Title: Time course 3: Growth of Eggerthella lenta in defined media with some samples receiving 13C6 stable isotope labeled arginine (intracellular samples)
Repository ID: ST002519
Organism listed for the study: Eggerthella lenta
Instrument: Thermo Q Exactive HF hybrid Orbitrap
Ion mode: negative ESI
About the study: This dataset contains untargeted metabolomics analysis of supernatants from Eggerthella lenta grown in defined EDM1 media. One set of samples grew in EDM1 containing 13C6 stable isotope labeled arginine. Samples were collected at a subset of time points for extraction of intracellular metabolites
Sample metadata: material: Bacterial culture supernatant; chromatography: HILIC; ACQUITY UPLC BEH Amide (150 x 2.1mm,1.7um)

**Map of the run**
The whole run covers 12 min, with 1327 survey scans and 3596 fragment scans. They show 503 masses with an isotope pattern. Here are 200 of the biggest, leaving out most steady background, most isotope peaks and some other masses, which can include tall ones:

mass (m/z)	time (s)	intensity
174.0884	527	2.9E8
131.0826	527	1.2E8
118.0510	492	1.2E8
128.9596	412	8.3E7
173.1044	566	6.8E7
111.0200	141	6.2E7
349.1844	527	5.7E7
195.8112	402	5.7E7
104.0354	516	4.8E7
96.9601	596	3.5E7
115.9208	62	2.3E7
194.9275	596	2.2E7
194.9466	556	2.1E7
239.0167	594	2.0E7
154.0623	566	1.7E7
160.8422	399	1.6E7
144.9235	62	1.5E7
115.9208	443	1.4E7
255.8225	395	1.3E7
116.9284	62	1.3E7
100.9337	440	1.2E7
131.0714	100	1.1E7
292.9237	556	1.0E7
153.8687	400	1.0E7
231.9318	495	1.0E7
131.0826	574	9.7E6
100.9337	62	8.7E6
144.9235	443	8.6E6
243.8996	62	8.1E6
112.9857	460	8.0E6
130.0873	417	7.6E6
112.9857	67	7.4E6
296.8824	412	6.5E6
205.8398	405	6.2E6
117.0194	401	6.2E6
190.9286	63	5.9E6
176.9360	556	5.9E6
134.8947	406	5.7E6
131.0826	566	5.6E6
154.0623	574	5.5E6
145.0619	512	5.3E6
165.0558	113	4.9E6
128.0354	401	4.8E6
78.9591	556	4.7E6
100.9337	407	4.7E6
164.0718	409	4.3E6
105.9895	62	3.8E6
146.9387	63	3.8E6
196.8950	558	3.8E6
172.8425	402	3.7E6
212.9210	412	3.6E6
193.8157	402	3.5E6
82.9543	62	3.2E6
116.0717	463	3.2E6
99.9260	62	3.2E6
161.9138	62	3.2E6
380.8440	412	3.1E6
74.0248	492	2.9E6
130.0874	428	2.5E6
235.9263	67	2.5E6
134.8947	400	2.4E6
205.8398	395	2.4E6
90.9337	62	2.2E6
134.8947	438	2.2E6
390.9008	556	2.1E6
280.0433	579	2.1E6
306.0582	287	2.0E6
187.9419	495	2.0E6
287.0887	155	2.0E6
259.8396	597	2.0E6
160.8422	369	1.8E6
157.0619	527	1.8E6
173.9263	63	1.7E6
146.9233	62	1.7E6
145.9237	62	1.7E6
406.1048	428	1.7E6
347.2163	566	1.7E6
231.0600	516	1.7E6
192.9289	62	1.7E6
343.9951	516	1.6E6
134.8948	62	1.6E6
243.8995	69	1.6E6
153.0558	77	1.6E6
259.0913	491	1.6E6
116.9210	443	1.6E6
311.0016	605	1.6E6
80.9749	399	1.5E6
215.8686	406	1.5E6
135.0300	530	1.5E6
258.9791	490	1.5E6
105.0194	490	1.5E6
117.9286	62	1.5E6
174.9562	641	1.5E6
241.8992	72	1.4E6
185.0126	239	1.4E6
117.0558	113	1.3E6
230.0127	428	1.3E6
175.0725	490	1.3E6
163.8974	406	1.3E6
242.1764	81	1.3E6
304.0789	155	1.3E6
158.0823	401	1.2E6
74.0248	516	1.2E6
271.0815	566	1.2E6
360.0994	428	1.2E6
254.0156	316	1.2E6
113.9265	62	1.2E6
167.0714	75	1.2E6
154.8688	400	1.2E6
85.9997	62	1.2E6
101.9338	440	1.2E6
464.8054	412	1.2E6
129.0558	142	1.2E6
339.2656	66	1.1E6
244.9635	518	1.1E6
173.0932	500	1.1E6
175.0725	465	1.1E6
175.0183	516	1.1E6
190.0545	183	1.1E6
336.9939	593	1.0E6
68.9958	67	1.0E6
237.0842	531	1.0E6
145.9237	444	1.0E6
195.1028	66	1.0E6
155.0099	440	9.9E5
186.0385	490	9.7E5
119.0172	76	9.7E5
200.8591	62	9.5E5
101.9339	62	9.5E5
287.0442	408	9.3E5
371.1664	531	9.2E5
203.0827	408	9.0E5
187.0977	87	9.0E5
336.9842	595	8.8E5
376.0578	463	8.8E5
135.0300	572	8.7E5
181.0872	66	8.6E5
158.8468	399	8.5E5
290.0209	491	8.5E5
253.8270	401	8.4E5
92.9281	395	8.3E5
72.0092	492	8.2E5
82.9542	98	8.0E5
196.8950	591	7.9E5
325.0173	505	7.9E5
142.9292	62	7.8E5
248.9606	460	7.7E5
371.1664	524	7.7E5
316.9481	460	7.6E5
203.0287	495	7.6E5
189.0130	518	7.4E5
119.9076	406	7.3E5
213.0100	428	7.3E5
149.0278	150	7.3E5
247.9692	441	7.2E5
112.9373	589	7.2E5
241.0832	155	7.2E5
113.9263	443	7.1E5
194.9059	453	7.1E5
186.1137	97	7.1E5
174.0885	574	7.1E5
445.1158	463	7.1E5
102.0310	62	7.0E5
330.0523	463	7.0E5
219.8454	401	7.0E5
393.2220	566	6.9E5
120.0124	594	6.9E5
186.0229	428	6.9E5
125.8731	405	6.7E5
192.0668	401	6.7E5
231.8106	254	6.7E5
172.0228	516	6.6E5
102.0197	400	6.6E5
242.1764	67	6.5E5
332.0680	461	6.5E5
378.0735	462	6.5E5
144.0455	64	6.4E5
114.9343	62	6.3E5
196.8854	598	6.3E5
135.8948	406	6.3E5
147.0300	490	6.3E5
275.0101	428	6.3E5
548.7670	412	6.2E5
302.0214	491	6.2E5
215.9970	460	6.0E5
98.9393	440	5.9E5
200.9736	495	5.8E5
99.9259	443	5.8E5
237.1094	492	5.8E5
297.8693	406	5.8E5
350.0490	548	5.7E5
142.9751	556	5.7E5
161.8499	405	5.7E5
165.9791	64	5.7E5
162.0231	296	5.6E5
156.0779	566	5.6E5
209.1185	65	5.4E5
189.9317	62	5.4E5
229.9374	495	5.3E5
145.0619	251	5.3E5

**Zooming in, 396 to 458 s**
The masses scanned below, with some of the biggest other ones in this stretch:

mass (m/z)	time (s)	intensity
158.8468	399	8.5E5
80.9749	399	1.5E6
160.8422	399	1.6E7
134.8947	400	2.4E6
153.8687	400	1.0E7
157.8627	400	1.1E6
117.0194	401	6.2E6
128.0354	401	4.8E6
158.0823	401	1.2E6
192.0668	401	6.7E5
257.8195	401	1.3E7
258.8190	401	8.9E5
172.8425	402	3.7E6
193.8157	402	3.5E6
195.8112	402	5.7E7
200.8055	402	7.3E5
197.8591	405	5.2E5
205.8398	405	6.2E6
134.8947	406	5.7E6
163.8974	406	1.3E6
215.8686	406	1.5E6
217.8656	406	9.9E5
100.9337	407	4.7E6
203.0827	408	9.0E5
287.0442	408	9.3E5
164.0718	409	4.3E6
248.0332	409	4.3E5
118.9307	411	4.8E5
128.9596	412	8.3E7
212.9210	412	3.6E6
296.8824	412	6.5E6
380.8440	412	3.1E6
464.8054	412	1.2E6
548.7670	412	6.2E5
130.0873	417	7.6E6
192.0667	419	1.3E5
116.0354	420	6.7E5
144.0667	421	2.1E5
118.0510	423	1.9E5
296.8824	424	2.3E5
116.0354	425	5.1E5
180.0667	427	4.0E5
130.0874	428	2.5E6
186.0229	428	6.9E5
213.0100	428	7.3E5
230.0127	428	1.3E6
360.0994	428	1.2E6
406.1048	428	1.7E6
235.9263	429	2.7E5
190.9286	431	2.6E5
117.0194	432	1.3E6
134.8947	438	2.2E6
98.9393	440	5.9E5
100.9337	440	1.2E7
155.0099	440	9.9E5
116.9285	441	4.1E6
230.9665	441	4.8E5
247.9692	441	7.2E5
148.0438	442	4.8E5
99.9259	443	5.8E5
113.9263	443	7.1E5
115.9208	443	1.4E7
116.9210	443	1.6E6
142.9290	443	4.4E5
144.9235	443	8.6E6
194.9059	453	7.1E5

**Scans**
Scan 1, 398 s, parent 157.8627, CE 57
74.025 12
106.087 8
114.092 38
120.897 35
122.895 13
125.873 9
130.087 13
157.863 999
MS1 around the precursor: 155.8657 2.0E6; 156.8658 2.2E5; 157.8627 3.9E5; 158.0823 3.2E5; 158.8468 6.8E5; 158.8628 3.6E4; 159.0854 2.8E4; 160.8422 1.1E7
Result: Likely inorganic or metal-containing ion. This scan alone may not settle the call. (p = 0.78)

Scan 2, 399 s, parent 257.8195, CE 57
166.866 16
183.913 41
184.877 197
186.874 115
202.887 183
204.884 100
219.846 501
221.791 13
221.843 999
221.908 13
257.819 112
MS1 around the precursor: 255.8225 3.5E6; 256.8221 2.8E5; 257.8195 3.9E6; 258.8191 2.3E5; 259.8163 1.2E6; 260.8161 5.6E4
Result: Likely inorganic or metal-containing ion. (p = 0.80)

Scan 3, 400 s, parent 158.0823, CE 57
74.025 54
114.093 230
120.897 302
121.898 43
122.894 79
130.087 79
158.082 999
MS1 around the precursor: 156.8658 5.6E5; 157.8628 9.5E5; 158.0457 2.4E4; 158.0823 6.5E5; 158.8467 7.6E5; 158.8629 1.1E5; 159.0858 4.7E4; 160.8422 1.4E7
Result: C7H12NO3-; most likely C7H13NO3 as [M-H]-. No structure assigned. The spectrum may be mixed.

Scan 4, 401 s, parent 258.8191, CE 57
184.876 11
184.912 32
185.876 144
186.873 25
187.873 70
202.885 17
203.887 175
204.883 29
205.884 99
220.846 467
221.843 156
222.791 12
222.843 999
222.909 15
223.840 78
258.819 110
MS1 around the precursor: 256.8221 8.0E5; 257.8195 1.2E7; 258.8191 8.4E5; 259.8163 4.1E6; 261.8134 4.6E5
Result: Likely inorganic or metal-containing ion. (p = 0.80)

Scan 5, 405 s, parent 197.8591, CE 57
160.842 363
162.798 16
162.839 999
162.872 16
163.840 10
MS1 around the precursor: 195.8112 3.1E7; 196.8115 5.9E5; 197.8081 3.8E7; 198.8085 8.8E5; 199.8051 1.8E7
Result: Likely inorganic or metal-containing ion. (p = 0.80) The spectrum may be mixed.

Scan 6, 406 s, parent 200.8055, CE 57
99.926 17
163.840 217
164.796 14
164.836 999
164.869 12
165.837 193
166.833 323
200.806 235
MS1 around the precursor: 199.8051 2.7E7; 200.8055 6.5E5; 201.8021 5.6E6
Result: Likely inorganic or metal-containing ion. (p = 0.80)

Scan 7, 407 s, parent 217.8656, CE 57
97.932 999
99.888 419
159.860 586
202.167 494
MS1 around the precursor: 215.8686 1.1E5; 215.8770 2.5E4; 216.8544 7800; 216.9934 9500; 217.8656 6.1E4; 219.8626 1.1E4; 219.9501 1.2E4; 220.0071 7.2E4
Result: Likely inorganic or metal-containing ion. (p = 0.65)

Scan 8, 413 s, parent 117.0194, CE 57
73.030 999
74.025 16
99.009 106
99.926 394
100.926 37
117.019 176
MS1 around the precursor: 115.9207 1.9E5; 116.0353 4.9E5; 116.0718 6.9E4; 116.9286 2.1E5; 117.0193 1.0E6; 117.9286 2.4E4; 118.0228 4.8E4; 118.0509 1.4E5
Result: [M-H]- of C4H6O4, probably Succinic acid, O=C(O)CCC(=O)O. (p = 0.75).
Peak assignments: 117.019: C4H5O4- precursor; 99.009: C4H3O3-; 73.030: C3H5O2-
Candidates for C4H6O4 [M-H]-, with the chance of each: Succinic acid, O=C(O)CCC(=O)O (75%); something else (25%)

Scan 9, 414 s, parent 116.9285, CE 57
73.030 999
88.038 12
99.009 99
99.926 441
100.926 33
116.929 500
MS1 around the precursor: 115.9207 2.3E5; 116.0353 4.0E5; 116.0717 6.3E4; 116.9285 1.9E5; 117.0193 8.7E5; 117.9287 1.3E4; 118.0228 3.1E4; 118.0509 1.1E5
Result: No annotation. The spectrum may be mixed.

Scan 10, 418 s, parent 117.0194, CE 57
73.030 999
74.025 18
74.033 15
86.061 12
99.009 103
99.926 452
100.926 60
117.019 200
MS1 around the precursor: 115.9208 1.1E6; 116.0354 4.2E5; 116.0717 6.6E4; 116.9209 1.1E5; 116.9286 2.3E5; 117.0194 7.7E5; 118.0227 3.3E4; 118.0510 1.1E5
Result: [M-H]- of C4H6O4, probably Succinic acid, O=C(O)CCC(=O)O. (p = 0.75).
Peak assignments: 117.019: C4H5O4- precursor; 99.009: C4H3O3-; 73.030: C3H5O2-
Candidates for C4H6O4 [M-H]-, with the chance of each: Succinic acid, O=C(O)CCC(=O)O (75%); something else (25%)

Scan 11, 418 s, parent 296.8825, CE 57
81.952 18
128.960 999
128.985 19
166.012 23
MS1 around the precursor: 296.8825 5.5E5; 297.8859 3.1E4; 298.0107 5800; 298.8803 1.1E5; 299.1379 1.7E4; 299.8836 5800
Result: Likely inorganic or metal-containing ion. (p = 0.65)

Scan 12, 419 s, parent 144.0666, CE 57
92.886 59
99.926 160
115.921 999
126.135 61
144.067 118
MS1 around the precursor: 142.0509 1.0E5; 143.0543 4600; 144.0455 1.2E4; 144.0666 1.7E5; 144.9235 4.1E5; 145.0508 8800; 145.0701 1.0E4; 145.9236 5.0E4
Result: Ion formula probably C6H10NO3-. This scan alone may not settle the call. Much of the strong signal is not assigned to this ion.

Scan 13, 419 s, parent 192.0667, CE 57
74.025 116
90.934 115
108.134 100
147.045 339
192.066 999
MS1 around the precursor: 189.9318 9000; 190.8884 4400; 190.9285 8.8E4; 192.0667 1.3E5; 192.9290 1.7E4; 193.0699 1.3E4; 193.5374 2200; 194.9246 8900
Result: C10H10NO3-; most likely C10H11NO3 as [M-H]-. No structure assigned. (p = 0.81).
Peak assignments: 192.066: C10H10NO3- precursor; 147.045: C9H7O2-; 74.025: C2H4NO2-
Candidates for C10H11NO3 [M-H]-, with the chance of each: N-Formyl-phenylalanine, O=CNC(Cc1ccccc1)C(=O)O (41%); something else (59%)

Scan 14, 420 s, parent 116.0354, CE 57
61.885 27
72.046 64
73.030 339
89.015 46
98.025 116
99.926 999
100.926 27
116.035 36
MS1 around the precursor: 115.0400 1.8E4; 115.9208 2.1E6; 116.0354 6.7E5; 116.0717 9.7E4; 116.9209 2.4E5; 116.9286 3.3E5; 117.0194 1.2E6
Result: Ion formula C4H6NO3-; adduct and structure open. Much of the strong signal is not assigned to this ion. The spectrum may be mixed.

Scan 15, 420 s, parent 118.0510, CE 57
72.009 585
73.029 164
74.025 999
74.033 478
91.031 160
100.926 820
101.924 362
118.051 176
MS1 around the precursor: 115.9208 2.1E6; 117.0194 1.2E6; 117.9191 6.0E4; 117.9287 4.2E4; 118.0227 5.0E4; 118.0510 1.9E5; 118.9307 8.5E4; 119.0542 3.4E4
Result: Neutral losses: CH3NO to 73.029, C2H6O to 72.009.

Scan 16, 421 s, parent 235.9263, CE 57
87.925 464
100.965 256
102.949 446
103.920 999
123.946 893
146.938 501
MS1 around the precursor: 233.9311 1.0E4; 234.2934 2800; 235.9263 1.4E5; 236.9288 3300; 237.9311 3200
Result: Likely inorganic or metal-containing ion. (p = 0.80)

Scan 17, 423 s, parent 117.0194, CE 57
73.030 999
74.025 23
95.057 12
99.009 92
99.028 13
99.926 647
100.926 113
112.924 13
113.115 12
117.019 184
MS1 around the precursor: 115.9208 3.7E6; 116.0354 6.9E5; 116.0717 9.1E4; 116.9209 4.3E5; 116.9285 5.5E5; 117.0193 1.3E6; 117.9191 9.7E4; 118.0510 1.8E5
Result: [M-H]- of C4H6O4, probably Succinic acid, O=C(O)CCC(=O)O. (p = 0.75).
Peak assignments: 117.019: C4H5O4- precursor; 99.009: C4H3O3-; 73.030: C3H5O2-
Candidates for C4H6O4 [M-H]-, with the chance of each: Succinic acid, O=C(O)CCC(=O)O (75%); something else (25%)

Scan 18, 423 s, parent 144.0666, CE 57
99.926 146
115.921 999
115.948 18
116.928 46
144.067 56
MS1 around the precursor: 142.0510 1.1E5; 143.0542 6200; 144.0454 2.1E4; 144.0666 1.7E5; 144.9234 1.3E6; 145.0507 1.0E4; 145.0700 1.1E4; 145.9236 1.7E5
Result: Ion formula probably C6H10NO3-. This scan alone may not settle the call. Much of the strong signal is not assigned to this ion.

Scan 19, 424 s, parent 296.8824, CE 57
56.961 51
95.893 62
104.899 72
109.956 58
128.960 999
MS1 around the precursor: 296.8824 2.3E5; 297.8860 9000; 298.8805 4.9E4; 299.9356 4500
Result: Likely inorganic or metal-containing ion. (p = 0.65)

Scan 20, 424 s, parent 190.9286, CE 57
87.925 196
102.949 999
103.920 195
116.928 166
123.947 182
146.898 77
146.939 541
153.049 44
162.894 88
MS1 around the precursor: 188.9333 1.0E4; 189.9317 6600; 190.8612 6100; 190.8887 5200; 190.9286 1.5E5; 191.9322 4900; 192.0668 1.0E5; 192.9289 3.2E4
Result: Likely inorganic or metal-containing ion. (p = 0.80)

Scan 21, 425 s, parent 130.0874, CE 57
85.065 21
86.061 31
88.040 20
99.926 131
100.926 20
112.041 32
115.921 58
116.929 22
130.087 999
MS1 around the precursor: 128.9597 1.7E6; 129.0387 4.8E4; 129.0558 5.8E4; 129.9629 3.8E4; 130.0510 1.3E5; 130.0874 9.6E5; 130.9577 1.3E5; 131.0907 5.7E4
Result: C6H12NO2-; most likely C6H13NO2 as [M-H]-. No structure assigned.

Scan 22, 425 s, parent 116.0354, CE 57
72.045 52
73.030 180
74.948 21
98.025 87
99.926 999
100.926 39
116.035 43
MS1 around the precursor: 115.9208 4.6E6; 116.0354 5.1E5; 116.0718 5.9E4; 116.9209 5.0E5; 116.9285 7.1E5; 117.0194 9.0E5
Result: Ion formula C4H6NO3-; adduct and structure open. Much of the strong signal is not assigned to this ion. The spectrum may be mixed.

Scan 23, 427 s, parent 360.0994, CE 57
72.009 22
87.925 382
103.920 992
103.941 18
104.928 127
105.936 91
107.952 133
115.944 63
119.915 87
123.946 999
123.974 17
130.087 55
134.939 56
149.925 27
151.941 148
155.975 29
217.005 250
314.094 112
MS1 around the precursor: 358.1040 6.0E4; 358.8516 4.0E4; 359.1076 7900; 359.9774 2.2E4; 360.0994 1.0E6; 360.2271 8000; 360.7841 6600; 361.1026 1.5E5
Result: Neutral losses: CH2O2 to 314.094.

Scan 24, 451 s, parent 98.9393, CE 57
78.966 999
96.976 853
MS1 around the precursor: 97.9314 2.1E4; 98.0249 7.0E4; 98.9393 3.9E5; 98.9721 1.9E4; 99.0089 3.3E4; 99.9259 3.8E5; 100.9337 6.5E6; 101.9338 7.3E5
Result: Likely inorganic or metal-containing ion. This scan alone may not settle the call. (p = 0.78)

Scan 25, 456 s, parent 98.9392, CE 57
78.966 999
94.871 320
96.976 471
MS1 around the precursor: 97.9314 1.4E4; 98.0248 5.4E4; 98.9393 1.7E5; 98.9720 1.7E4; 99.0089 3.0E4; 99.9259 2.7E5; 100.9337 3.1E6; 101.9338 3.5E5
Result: Likely inorganic or metal-containing ion. This scan alone may not settle the call. (p = 0.78)

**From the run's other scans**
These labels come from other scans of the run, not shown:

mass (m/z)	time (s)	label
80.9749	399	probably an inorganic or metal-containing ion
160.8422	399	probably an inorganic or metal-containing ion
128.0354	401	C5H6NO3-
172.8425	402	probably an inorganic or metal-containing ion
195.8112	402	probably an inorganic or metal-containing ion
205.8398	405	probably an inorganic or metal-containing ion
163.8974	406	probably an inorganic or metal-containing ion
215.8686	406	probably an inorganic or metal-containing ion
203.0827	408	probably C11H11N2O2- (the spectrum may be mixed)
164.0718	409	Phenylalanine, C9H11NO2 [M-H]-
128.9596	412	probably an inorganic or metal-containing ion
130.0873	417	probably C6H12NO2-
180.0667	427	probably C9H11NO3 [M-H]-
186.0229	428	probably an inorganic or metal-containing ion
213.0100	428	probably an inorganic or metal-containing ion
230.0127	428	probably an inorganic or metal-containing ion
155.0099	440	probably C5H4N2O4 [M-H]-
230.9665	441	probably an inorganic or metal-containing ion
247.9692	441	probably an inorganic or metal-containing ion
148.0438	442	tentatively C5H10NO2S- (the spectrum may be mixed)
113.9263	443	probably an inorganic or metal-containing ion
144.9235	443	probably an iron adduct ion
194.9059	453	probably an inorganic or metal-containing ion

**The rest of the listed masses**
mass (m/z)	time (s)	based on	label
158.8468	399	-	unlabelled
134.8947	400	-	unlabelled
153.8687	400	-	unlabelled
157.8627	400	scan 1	probably an inorganic or metal-containing ion
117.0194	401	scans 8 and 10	likely Succinic acid, C4H6O4 [M-H]-
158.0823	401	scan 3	probably C7H13NO3 [M-H]- (the spectrum may be mixed)
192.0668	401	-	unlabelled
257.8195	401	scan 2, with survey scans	probably an isotope peak of 255.8225
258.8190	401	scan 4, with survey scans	probably an isotope peak of 255.8225
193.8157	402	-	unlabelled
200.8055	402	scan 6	probably an inorganic or metal-containing ion
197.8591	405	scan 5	probably an inorganic or metal-containing ion
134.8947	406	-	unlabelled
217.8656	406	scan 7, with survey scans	probably an isotope peak of 215.8686
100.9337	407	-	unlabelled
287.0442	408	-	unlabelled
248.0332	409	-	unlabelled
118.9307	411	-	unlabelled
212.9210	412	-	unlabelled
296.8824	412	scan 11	probably an inorganic or metal-containing ion
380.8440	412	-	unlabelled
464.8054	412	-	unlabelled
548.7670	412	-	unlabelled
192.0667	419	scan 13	probably C10H11NO3 [M-H]-
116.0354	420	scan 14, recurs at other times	probably C4H6NO3- (the spectrum may be mixed) (perhaps background, or a peak's tail)
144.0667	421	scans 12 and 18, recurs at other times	tentatively C6H10NO3- (the spectrum may be mixed) (perhaps background, or a peak's tail)
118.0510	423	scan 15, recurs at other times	unlabelled (perhaps background, or a peak's tail)
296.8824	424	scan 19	probably an inorganic or metal-containing ion
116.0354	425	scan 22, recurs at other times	probably C4H6NO3- (the spectrum may be mixed) (perhaps background, or a peak's tail)
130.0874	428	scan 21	probably C6H13NO2 [M-H]-
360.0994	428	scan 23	unlabelled
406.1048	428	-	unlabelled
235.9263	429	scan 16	probably an inorganic or metal-containing ion
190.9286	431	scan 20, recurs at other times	probably an inorganic or metal-containing ion (perhaps background, or a peak's tail)
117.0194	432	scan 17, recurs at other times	likely Succinic acid, C4H6O4 [M-H]- (perhaps background, or a peak's tail)
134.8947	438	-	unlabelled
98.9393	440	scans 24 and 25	probably an inorganic or metal-containing ion
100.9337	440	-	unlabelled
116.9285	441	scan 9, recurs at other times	unlabelled (perhaps background, or a peak's tail)
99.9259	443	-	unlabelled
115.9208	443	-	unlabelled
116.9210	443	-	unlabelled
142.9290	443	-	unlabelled